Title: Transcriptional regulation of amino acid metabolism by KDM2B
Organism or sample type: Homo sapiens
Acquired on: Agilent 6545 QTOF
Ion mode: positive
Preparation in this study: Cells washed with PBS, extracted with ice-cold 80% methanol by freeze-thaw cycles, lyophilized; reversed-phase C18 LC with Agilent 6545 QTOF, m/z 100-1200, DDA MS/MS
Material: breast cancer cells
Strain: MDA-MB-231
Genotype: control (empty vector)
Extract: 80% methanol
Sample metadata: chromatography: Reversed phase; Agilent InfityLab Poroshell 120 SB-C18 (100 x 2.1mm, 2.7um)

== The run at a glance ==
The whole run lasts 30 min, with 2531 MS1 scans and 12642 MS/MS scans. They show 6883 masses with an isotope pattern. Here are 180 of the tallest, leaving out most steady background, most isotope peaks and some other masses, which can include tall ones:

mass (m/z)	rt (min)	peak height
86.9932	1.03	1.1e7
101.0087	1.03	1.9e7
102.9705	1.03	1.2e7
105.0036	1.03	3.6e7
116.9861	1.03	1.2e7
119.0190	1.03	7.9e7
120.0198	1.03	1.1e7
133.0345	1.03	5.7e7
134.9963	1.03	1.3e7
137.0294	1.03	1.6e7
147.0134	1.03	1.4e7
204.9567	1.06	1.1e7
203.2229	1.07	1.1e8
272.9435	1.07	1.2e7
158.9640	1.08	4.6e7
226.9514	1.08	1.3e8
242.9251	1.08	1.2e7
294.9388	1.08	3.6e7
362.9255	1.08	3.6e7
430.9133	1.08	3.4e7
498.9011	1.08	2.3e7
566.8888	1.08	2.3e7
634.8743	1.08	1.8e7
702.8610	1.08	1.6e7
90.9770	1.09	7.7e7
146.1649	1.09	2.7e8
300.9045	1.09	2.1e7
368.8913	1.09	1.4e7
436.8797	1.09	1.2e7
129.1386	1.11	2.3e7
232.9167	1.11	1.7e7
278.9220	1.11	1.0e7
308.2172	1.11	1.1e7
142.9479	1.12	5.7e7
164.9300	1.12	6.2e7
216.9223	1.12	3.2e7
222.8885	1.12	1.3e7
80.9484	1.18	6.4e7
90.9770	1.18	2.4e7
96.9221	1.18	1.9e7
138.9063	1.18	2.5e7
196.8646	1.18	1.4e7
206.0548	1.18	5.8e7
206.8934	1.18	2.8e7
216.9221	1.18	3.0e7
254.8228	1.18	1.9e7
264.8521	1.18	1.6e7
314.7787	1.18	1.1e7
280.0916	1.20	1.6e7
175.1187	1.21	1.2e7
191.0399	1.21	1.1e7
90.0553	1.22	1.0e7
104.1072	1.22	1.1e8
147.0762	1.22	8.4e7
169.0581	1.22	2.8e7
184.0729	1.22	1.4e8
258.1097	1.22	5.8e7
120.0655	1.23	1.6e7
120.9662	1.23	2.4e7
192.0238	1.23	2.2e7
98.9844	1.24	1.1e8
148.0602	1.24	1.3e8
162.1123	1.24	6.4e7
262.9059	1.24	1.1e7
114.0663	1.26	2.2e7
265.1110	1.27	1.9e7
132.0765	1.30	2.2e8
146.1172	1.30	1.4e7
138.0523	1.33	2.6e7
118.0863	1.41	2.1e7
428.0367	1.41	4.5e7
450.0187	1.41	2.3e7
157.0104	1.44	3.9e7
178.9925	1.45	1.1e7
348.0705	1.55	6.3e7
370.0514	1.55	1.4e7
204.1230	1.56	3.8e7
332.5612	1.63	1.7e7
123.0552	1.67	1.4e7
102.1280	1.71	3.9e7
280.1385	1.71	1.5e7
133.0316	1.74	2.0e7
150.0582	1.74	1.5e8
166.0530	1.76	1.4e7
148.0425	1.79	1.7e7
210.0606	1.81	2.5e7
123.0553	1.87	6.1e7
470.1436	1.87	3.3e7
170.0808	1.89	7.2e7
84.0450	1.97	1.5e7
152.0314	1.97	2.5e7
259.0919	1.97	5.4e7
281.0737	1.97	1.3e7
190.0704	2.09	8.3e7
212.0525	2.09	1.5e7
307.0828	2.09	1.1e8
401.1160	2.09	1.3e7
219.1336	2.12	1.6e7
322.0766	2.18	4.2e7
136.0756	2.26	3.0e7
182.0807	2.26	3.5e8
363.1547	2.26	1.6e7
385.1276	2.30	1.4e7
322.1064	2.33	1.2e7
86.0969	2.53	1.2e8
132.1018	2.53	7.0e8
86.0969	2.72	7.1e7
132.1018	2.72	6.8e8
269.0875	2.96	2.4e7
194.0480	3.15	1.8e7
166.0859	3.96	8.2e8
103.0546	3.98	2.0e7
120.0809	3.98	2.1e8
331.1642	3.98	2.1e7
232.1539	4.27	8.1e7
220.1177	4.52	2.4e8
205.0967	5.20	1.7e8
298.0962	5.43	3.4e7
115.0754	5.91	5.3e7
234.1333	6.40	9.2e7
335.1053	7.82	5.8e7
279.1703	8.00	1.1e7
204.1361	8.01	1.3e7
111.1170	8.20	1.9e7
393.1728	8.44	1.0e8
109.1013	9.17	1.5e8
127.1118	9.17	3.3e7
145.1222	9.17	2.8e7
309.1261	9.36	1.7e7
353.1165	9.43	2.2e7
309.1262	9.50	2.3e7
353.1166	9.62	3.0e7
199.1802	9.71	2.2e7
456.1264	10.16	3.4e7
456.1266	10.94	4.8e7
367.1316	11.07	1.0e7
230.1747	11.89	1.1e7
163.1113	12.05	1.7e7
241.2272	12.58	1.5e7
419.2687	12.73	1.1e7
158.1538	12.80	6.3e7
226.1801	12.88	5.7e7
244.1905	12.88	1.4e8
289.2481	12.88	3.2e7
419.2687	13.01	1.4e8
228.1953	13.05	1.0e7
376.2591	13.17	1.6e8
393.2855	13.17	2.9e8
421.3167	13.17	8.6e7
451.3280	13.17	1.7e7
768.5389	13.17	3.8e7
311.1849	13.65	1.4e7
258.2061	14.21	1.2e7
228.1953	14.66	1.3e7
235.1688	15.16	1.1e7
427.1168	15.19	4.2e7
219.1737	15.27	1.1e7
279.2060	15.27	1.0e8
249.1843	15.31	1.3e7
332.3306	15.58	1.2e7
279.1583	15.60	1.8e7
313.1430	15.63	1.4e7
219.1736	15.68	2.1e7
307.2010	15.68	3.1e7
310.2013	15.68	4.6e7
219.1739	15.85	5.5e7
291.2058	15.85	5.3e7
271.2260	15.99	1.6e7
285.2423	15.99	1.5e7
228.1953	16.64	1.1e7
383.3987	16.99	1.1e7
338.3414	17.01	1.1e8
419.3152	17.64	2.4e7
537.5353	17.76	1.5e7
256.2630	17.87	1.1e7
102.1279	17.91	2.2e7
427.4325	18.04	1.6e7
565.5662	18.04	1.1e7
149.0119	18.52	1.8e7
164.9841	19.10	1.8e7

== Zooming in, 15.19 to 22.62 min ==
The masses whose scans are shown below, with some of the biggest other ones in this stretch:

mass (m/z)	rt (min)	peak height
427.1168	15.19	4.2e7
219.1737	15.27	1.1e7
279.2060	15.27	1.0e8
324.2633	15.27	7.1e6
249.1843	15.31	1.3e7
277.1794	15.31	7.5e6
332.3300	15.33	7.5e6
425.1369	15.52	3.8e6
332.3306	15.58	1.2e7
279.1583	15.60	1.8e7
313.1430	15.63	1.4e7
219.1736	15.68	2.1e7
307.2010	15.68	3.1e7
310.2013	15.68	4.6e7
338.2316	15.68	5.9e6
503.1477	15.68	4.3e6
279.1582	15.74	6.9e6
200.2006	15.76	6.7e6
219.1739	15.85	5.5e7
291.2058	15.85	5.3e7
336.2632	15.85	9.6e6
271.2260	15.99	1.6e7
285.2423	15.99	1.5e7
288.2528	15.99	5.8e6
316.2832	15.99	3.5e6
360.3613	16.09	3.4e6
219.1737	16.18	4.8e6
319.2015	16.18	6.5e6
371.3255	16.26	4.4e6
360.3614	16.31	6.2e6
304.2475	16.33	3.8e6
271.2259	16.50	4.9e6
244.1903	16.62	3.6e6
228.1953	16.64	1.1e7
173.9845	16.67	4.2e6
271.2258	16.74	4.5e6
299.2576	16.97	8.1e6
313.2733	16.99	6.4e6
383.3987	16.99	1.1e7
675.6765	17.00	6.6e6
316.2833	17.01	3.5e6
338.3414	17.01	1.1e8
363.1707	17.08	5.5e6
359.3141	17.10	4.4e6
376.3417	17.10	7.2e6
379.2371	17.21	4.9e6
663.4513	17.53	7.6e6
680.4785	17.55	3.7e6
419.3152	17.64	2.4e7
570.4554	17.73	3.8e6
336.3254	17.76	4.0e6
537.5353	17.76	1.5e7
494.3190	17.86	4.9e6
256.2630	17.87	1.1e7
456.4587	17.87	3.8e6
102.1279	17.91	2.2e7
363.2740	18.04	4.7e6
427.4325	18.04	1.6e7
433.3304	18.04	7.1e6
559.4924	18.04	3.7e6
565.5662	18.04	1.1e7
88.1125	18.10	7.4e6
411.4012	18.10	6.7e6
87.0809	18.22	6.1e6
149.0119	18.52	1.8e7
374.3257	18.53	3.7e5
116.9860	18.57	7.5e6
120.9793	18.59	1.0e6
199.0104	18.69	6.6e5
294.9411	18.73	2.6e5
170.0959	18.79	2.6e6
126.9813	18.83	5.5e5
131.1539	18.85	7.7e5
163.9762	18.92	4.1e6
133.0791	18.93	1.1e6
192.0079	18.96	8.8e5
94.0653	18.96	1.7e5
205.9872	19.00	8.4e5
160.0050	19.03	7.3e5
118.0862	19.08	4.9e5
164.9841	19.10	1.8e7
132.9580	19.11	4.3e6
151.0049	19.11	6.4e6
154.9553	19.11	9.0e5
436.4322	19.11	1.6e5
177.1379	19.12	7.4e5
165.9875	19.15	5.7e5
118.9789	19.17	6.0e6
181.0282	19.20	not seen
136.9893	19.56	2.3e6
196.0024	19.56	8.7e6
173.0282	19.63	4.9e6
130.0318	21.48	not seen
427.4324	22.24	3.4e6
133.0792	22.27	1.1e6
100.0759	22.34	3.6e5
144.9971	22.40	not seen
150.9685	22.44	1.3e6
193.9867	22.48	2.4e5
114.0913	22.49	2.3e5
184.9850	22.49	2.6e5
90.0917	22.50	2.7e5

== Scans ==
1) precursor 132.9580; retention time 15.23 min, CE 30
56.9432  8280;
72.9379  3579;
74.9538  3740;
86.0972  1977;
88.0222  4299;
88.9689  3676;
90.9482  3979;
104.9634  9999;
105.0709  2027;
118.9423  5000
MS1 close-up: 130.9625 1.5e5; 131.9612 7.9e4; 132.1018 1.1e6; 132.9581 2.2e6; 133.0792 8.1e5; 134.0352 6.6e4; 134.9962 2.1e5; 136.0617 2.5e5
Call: Likely inorganic or metal-containing ion.

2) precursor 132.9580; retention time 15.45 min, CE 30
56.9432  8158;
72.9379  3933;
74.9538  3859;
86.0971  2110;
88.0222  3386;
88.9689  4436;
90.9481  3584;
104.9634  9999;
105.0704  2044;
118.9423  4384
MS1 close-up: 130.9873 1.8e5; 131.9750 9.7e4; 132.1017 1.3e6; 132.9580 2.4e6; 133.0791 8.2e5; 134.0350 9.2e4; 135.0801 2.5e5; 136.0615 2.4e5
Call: Likely inorganic or metal-containing ion.

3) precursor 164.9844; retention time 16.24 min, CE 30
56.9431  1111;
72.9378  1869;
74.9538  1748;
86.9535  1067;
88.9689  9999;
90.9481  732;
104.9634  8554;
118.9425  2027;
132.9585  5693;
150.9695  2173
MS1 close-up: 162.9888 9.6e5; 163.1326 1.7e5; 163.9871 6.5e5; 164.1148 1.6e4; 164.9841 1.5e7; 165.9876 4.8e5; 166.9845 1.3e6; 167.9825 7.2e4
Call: Likely inorganic or metal-containing ion.

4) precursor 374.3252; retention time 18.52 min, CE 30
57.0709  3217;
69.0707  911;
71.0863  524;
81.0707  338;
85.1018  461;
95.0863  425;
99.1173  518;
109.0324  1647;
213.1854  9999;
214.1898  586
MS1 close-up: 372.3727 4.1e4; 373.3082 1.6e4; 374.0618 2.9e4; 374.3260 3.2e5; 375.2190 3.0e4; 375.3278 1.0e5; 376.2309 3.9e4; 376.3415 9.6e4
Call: Ion C21H44NO4+, likely [M+NH4]+ of C21H40O4; structure open. Likely class: Fatty Acyls.
Assigned peaks: 57.0709 = C4H9+; 69.0707 = C5H9+; 71.0863 = C5H11+; 85.1018 = C6H13+; 95.0863 = C7H11+; 99.1173 = C7H15+; 213.1854 = C13H25O2+
Chance of each structure for C21H40O4 [M+NH4]+: CCCCC(CC)C(=O)OCC(C)(C)COC(=O)C(CC)CCCC: 24%; 1-(2-ethylhexanoyloxy)pentyl 2-ethylhexanoate, CCCCC(OC(=O)C(CC)CCCC)OC(=O)C(CC)CCCC: 5%; CCCC(CCC)C(=O)OCC(C)(C)COC(=O)C(CCC)CCC (in silico): 3%; not listed: 68%

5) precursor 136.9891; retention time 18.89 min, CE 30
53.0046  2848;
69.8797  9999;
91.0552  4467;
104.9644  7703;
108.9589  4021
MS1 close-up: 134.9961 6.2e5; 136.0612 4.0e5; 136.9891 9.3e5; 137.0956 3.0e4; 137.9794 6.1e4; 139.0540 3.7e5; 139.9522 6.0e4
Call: Likely inorganic or metal-containing ion.

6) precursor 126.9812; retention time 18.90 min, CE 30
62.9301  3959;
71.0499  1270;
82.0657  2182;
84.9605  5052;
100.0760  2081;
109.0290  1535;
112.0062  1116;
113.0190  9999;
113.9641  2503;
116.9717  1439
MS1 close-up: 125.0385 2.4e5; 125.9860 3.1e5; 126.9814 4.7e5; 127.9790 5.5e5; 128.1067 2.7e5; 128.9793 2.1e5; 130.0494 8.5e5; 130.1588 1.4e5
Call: No formula scored well. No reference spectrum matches.

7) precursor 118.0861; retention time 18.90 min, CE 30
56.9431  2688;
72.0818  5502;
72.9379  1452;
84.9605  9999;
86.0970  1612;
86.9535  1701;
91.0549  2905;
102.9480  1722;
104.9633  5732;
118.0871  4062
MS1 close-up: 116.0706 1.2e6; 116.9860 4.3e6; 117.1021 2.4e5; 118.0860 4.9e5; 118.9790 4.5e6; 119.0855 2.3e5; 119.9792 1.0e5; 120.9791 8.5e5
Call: The ion is C5H12NO2+. Much of the strong signal is not assigned to this ion.

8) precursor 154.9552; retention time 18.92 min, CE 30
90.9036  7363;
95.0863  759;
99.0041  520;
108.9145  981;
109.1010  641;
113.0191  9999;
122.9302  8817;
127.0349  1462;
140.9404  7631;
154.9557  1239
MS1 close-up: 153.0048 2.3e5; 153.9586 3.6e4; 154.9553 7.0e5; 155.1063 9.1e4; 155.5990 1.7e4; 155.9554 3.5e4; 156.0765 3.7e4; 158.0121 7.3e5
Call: Neutral losses: CH4O to 122.9302. No formula scored well. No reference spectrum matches.

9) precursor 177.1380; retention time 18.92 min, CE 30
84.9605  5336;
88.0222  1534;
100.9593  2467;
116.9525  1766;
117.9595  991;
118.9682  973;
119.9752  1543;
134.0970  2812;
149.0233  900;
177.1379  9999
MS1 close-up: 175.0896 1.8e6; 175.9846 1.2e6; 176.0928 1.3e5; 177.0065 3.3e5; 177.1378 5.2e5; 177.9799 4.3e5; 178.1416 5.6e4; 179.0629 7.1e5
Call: Ion formula probably C11H17N2+. This spectrum alone may not be enough to confirm it.

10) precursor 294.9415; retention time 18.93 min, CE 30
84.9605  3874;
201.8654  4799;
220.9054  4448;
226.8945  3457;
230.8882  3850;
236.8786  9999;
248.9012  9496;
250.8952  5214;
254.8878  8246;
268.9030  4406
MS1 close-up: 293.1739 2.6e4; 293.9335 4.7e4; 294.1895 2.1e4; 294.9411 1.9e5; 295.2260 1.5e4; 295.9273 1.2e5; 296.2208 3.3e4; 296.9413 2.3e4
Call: Likely salt cluster ion.

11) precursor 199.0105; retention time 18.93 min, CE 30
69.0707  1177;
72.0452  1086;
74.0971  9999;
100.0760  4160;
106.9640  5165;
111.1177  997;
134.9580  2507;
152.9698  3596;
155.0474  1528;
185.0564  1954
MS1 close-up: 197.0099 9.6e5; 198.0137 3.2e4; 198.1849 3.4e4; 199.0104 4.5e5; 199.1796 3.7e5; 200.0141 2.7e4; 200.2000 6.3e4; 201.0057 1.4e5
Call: Likely nickel adduct ion: NiC4H13O5+.

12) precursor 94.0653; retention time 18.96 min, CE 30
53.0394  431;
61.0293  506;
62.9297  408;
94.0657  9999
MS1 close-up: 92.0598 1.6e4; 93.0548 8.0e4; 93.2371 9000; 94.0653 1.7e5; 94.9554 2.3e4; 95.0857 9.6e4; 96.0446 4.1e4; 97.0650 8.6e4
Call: Ion formula probably C6H8N+. This scan alone may not settle the call.

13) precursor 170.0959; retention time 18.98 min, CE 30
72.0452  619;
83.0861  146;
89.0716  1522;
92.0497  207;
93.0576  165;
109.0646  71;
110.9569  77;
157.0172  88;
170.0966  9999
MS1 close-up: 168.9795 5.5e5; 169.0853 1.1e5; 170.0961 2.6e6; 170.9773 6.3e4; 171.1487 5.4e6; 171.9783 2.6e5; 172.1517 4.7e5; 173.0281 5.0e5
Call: The ion is C12H12N+.

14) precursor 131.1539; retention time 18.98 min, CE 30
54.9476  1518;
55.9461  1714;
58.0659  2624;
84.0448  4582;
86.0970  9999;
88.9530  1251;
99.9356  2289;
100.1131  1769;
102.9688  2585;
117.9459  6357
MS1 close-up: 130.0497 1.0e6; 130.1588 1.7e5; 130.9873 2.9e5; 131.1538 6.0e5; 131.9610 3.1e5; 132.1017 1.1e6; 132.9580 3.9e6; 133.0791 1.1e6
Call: Ion C7H19N2+, likely [M+H]+ of C7H18N2; structure open. Much of the strong signal is not assigned to this ion.

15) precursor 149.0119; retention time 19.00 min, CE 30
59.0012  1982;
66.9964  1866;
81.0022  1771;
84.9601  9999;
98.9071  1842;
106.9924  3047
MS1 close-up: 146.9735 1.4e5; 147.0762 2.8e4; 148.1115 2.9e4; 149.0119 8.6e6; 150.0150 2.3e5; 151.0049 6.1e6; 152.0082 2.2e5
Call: Likely inorganic or metal-containing ion. This scan alone may not settle the call.

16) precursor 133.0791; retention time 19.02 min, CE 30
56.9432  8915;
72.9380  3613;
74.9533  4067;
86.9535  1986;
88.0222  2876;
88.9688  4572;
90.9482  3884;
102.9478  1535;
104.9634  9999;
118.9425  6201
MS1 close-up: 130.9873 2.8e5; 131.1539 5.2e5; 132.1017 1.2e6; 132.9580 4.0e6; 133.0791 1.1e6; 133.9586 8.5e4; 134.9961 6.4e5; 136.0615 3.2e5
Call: Likely inorganic or metal-containing ion. The spectrum may be mixed.

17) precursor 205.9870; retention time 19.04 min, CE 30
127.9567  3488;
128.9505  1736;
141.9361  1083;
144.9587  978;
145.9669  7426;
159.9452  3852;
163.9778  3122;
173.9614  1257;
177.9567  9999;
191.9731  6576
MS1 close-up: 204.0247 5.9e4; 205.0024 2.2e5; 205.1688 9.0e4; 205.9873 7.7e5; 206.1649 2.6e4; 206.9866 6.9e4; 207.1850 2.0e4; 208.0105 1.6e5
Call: Likely inorganic or metal-containing ion.

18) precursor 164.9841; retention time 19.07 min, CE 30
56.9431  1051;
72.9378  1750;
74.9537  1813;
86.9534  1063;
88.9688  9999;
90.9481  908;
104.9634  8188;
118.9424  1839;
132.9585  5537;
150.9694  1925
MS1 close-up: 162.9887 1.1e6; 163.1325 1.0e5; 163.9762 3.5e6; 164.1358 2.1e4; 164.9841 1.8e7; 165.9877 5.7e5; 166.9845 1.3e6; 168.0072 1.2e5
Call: Likely inorganic or metal-containing ion.

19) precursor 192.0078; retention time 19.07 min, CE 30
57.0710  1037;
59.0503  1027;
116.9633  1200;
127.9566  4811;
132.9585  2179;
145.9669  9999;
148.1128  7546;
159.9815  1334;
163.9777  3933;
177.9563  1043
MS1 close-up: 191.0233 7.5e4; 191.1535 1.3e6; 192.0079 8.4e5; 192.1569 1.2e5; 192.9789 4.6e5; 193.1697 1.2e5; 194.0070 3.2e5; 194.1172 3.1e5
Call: Likely inorganic or metal-containing ion.

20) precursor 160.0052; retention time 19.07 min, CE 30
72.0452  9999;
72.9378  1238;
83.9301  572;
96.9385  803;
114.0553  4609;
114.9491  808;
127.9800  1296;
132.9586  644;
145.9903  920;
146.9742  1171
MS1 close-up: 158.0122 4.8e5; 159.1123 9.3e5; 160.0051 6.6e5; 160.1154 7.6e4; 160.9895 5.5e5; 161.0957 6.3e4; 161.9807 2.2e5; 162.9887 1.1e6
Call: Likely inorganic or metal-containing ion.

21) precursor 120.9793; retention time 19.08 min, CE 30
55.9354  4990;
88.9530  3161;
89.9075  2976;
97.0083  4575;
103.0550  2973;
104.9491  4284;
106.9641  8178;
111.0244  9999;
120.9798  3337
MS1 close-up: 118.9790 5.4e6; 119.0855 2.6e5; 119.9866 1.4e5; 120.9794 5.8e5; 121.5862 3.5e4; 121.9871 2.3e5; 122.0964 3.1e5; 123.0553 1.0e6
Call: Likely inorganic or metal-containing ion.

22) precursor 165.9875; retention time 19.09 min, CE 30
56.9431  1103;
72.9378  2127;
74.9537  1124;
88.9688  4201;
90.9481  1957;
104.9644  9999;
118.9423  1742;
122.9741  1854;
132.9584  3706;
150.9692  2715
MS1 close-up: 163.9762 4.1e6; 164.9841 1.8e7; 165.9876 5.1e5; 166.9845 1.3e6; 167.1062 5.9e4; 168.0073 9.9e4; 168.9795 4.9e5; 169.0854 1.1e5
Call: Likely inorganic or metal-containing ion.

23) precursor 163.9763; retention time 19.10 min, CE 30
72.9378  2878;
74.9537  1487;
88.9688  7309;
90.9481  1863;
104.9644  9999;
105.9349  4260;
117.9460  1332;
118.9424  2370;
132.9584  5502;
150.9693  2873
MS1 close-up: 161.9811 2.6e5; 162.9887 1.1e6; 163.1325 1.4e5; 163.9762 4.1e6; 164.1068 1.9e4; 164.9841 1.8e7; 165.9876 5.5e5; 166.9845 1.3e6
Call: Likely inorganic or metal-containing ion.

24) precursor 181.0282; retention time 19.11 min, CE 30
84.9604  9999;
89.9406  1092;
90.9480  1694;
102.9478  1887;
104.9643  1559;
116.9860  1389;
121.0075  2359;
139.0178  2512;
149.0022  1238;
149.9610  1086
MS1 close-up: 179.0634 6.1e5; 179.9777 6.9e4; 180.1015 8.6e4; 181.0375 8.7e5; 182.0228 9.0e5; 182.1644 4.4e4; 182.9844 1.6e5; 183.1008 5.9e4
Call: Likely inorganic or metal-containing ion.

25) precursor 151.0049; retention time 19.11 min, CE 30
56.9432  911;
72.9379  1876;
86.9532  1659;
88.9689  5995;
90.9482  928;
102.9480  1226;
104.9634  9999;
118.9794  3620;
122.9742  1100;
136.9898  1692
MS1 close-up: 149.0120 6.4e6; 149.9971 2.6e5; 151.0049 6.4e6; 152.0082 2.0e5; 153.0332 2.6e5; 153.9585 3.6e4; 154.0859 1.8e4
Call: Likely inorganic or metal-containing ion.

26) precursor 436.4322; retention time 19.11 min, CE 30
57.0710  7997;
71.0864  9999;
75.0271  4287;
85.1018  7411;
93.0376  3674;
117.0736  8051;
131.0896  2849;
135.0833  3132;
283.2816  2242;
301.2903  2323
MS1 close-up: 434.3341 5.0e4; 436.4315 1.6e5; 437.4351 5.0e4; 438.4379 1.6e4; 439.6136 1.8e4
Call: Small ions: 85.1018 C6H13+. No formula scored well. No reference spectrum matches.

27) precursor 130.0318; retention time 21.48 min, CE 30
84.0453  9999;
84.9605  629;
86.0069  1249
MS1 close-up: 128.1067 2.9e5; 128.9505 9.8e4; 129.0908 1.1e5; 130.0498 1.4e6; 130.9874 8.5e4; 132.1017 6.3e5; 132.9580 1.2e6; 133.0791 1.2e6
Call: The ion is C5H8NOS+. Possibly formed in the source.
Assigned peaks: 84.0453 = C4H6NO+ loss of CH2S; 86.0069 = C3H4NS+ loss of C2H4O

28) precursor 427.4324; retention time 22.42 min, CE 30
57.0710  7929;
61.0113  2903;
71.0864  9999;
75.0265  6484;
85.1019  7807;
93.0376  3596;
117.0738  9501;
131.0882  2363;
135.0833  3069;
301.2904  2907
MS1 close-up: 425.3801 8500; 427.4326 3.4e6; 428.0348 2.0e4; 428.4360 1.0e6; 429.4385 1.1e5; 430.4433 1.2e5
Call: Small ions: 85.1019 C6H13+, 71.0864 C5H11+. No formula scored well. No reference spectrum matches.

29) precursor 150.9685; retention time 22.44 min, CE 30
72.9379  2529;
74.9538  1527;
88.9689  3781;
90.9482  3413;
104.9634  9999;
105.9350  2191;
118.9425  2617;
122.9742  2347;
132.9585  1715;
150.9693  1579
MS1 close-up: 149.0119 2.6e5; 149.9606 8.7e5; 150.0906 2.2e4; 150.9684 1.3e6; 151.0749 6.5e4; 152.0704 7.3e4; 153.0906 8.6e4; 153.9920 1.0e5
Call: Likely inorganic or metal-containing ion.

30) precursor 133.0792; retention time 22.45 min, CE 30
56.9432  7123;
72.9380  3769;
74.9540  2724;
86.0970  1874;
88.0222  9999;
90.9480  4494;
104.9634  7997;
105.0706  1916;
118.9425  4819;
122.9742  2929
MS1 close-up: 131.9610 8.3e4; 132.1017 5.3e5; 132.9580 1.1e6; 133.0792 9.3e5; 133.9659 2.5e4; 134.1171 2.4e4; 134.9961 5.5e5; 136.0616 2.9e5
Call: Ion formula probably C5H13N2S+. Much of the strong signal is not assigned to this ion. The spectrum may be mixed.

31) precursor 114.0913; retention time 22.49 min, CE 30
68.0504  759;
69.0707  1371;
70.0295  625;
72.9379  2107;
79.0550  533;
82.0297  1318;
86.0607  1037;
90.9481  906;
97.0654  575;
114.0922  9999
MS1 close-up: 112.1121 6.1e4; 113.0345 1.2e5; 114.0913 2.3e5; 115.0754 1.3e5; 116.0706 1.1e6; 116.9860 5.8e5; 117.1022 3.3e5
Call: The ion is C6H12NO+.

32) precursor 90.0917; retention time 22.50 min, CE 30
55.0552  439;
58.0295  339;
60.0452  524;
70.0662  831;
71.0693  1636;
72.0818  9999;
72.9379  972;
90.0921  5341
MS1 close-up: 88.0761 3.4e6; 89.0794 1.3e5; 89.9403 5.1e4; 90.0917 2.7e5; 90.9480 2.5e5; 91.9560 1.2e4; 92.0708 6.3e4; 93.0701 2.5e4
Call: Ion C4H12NO+, likely [M+H]+ of C4H11NO; structure open.
Assigned peaks: 55.0552 = C4H7+ loss of H2O + NH3; 60.0452 = C2H6NO+ loss of C2H6; 72.0818 = C4H10N+ loss of H2O; 90.0921 = C4H12NO+ (precursor)
Chance of each structure for C4H11NO [M+H]+: Dimethylethanolamine, CN(C)CCO: 29%; 2-(ethylamino)ethanol, CCNCCO: 4%; not listed: 67%

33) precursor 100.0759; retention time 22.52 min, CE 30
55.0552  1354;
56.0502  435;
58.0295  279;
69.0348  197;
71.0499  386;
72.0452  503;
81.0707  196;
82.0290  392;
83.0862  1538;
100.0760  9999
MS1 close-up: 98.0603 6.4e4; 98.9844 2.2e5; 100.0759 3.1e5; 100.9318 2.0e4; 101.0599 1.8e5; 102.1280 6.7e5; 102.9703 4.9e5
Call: Ion formula probably C5H10NO+.
Assigned peaks: 55.0552 = C4H7+ loss of CH3NO; 56.0502 = C3H6N+ loss of C2H4O; 58.0295 = C2H4NO+ loss of C3H6; 71.0499 = C4H7O+ loss of CH3N; 72.0452 = C3H6NO+ loss of C2H4; 100.0760 = C5H10NO+ (precursor)

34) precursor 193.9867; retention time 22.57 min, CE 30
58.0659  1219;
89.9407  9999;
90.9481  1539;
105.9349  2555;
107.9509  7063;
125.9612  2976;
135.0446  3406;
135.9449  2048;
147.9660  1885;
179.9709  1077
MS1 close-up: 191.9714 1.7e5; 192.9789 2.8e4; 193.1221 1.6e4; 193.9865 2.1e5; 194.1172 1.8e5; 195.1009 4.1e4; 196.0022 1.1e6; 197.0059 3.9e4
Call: Likely inorganic or metal-containing ion.

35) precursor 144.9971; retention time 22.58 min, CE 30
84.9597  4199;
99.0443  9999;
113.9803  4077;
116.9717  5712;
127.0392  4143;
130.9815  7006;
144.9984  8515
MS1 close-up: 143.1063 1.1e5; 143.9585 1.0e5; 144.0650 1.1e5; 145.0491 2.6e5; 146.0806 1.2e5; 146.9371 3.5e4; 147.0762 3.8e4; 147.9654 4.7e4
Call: Likely inorganic or metal-containing ion.

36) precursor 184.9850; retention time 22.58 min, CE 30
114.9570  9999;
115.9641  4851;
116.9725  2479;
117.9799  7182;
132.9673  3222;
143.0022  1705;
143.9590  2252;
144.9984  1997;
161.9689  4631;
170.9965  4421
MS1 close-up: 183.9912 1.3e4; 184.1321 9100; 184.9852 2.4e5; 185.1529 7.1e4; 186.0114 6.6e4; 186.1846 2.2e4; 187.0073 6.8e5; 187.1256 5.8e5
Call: Likely inorganic or metal-containing ion.

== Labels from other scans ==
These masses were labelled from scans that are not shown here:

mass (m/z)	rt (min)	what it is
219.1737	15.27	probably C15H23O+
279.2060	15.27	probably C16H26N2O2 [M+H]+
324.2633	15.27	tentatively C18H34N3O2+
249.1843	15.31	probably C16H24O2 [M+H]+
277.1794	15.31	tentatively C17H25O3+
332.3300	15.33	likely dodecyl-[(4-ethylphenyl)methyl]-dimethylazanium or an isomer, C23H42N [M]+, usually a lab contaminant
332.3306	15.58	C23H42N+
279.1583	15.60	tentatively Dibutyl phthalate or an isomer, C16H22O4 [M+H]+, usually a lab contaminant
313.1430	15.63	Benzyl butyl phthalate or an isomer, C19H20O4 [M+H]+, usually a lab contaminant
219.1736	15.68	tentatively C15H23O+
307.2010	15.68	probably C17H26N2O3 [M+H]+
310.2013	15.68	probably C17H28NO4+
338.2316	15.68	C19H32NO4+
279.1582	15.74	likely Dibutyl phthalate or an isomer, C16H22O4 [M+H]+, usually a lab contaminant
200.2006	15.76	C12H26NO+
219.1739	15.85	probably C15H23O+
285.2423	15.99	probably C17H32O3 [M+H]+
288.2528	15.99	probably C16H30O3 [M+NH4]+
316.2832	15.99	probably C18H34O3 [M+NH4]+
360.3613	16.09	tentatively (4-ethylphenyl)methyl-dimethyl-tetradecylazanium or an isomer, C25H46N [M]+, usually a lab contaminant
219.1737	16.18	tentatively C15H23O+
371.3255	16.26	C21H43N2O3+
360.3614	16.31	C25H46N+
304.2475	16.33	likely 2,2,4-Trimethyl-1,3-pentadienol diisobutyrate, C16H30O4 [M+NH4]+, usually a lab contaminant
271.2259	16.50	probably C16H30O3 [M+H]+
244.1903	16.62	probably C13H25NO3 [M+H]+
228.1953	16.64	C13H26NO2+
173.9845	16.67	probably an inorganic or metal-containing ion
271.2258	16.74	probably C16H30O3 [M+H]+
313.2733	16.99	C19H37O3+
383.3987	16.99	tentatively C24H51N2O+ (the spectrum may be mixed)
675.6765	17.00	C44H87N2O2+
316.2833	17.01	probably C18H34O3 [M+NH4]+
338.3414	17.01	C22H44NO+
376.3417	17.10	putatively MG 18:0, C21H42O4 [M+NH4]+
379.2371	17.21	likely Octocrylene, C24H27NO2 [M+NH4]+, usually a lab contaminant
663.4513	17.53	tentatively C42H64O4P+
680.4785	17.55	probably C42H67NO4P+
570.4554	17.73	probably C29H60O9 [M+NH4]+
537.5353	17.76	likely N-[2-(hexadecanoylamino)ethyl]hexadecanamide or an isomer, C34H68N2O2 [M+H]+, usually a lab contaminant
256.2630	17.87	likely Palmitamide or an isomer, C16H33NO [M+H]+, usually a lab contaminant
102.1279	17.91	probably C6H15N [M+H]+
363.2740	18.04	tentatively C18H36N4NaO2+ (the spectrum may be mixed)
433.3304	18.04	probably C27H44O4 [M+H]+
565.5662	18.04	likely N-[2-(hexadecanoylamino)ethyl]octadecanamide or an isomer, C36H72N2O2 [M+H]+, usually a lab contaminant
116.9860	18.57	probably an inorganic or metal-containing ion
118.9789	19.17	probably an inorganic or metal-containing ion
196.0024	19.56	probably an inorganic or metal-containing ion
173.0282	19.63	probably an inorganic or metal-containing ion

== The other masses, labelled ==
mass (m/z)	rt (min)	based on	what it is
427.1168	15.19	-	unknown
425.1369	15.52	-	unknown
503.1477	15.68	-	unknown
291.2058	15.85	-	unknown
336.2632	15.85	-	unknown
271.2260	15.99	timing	probably [M+H]+ of the molecule that gives 288.2528 (C16H30O3)
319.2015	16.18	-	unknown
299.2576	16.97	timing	probably [M+H]+ of the molecule that gives 316.2833 (C18H34O3)
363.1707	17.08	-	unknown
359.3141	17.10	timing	probably [M+H]+ of the molecule that gives 376.3417 (putatively MG 18:0)
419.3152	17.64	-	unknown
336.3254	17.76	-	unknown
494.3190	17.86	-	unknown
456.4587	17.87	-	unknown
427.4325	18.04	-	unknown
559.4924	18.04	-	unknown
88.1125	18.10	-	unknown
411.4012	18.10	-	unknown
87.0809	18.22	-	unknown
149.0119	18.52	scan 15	probably an inorganic or metal-containing ion
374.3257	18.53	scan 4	probably C21H40O4 [M+NH4]+
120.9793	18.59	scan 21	probably an inorganic or metal-containing ion
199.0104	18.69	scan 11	probably a nickel adduct ion
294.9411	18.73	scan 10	probably a salt cluster ion
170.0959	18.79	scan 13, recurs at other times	probably C12H12N+ (perhaps background, or a peak's tail)
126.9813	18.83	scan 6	unknown
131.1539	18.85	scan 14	probably C7H18N2 [M+H]+ (the spectrum may be mixed)
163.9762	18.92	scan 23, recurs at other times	probably an inorganic or metal-containing ion (perhaps background, or a peak's tail)
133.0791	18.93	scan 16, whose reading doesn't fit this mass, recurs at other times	unknown (perhaps background, or a peak's tail)
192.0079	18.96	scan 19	probably an inorganic or metal-containing ion
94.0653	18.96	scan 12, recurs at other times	tentatively C6H8N+ (perhaps background, or a peak's tail)
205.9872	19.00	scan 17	probably an inorganic or metal-containing ion
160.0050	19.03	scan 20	probably an inorganic or metal-containing ion
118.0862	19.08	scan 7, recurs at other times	probably C5H12NO2+ (the spectrum may be mixed) (perhaps background, or a peak's tail)
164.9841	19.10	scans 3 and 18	probably an inorganic or metal-containing ion
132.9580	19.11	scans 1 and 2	probably an inorganic or metal-containing ion
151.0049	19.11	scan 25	probably an inorganic or metal-containing ion
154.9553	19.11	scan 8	unknown
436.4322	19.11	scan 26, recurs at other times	unknown (perhaps background, or a peak's tail)
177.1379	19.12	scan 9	tentatively C11H17N2+
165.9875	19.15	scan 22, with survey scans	probably an isotope peak of 164.9841
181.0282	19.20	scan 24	probably an inorganic or metal-containing ion (not in the survey scan, so doubtful)
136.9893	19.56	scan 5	probably an inorganic or metal-containing ion
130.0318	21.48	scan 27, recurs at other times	C5H8NOS+ (not in the survey scan, so doubtful) (perhaps background, or a peak's tail)
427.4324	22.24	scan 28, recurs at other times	unknown (perhaps background, or a peak's tail)
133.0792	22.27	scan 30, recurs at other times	tentatively C5H13N2S+ (the spectrum may be mixed) (perhaps background, or a peak's tail)
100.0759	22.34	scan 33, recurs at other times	tentatively C5H10NO+ (perhaps background, or a peak's tail)
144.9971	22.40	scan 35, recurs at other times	probably an inorganic or metal-containing ion (not in the survey scan, so doubtful) (perhaps background, or a peak's tail)
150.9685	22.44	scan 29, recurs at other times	probably an inorganic or metal-containing ion (perhaps background, or a peak's tail)
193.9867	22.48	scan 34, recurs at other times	probably an inorganic or metal-containing ion (perhaps background, or a peak's tail)
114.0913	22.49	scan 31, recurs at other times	probably C6H12NO+ (perhaps background, or a peak's tail)
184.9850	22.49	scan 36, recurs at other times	probably an inorganic or metal-containing ion (perhaps background, or a peak's tail)
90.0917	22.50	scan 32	probably C4H11NO [M+H]+

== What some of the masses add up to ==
- At 15.99 min, 2 masses probably come from one molecule, C16H30O3: 288.2528 [M+NH4]+ and 271.2260 [M+H]+.
- At 17.01 min, 2 masses probably come from one molecule, C18H34O3: 316.2833 [M+NH4]+ and 299.2576 [M+H]+.
- At 17.10 min, 2 masses probably come from one molecule, putatively MG 18:0 (C21H42O4): 376.3417 [M+NH4]+ and 359.3141 [M+H]+.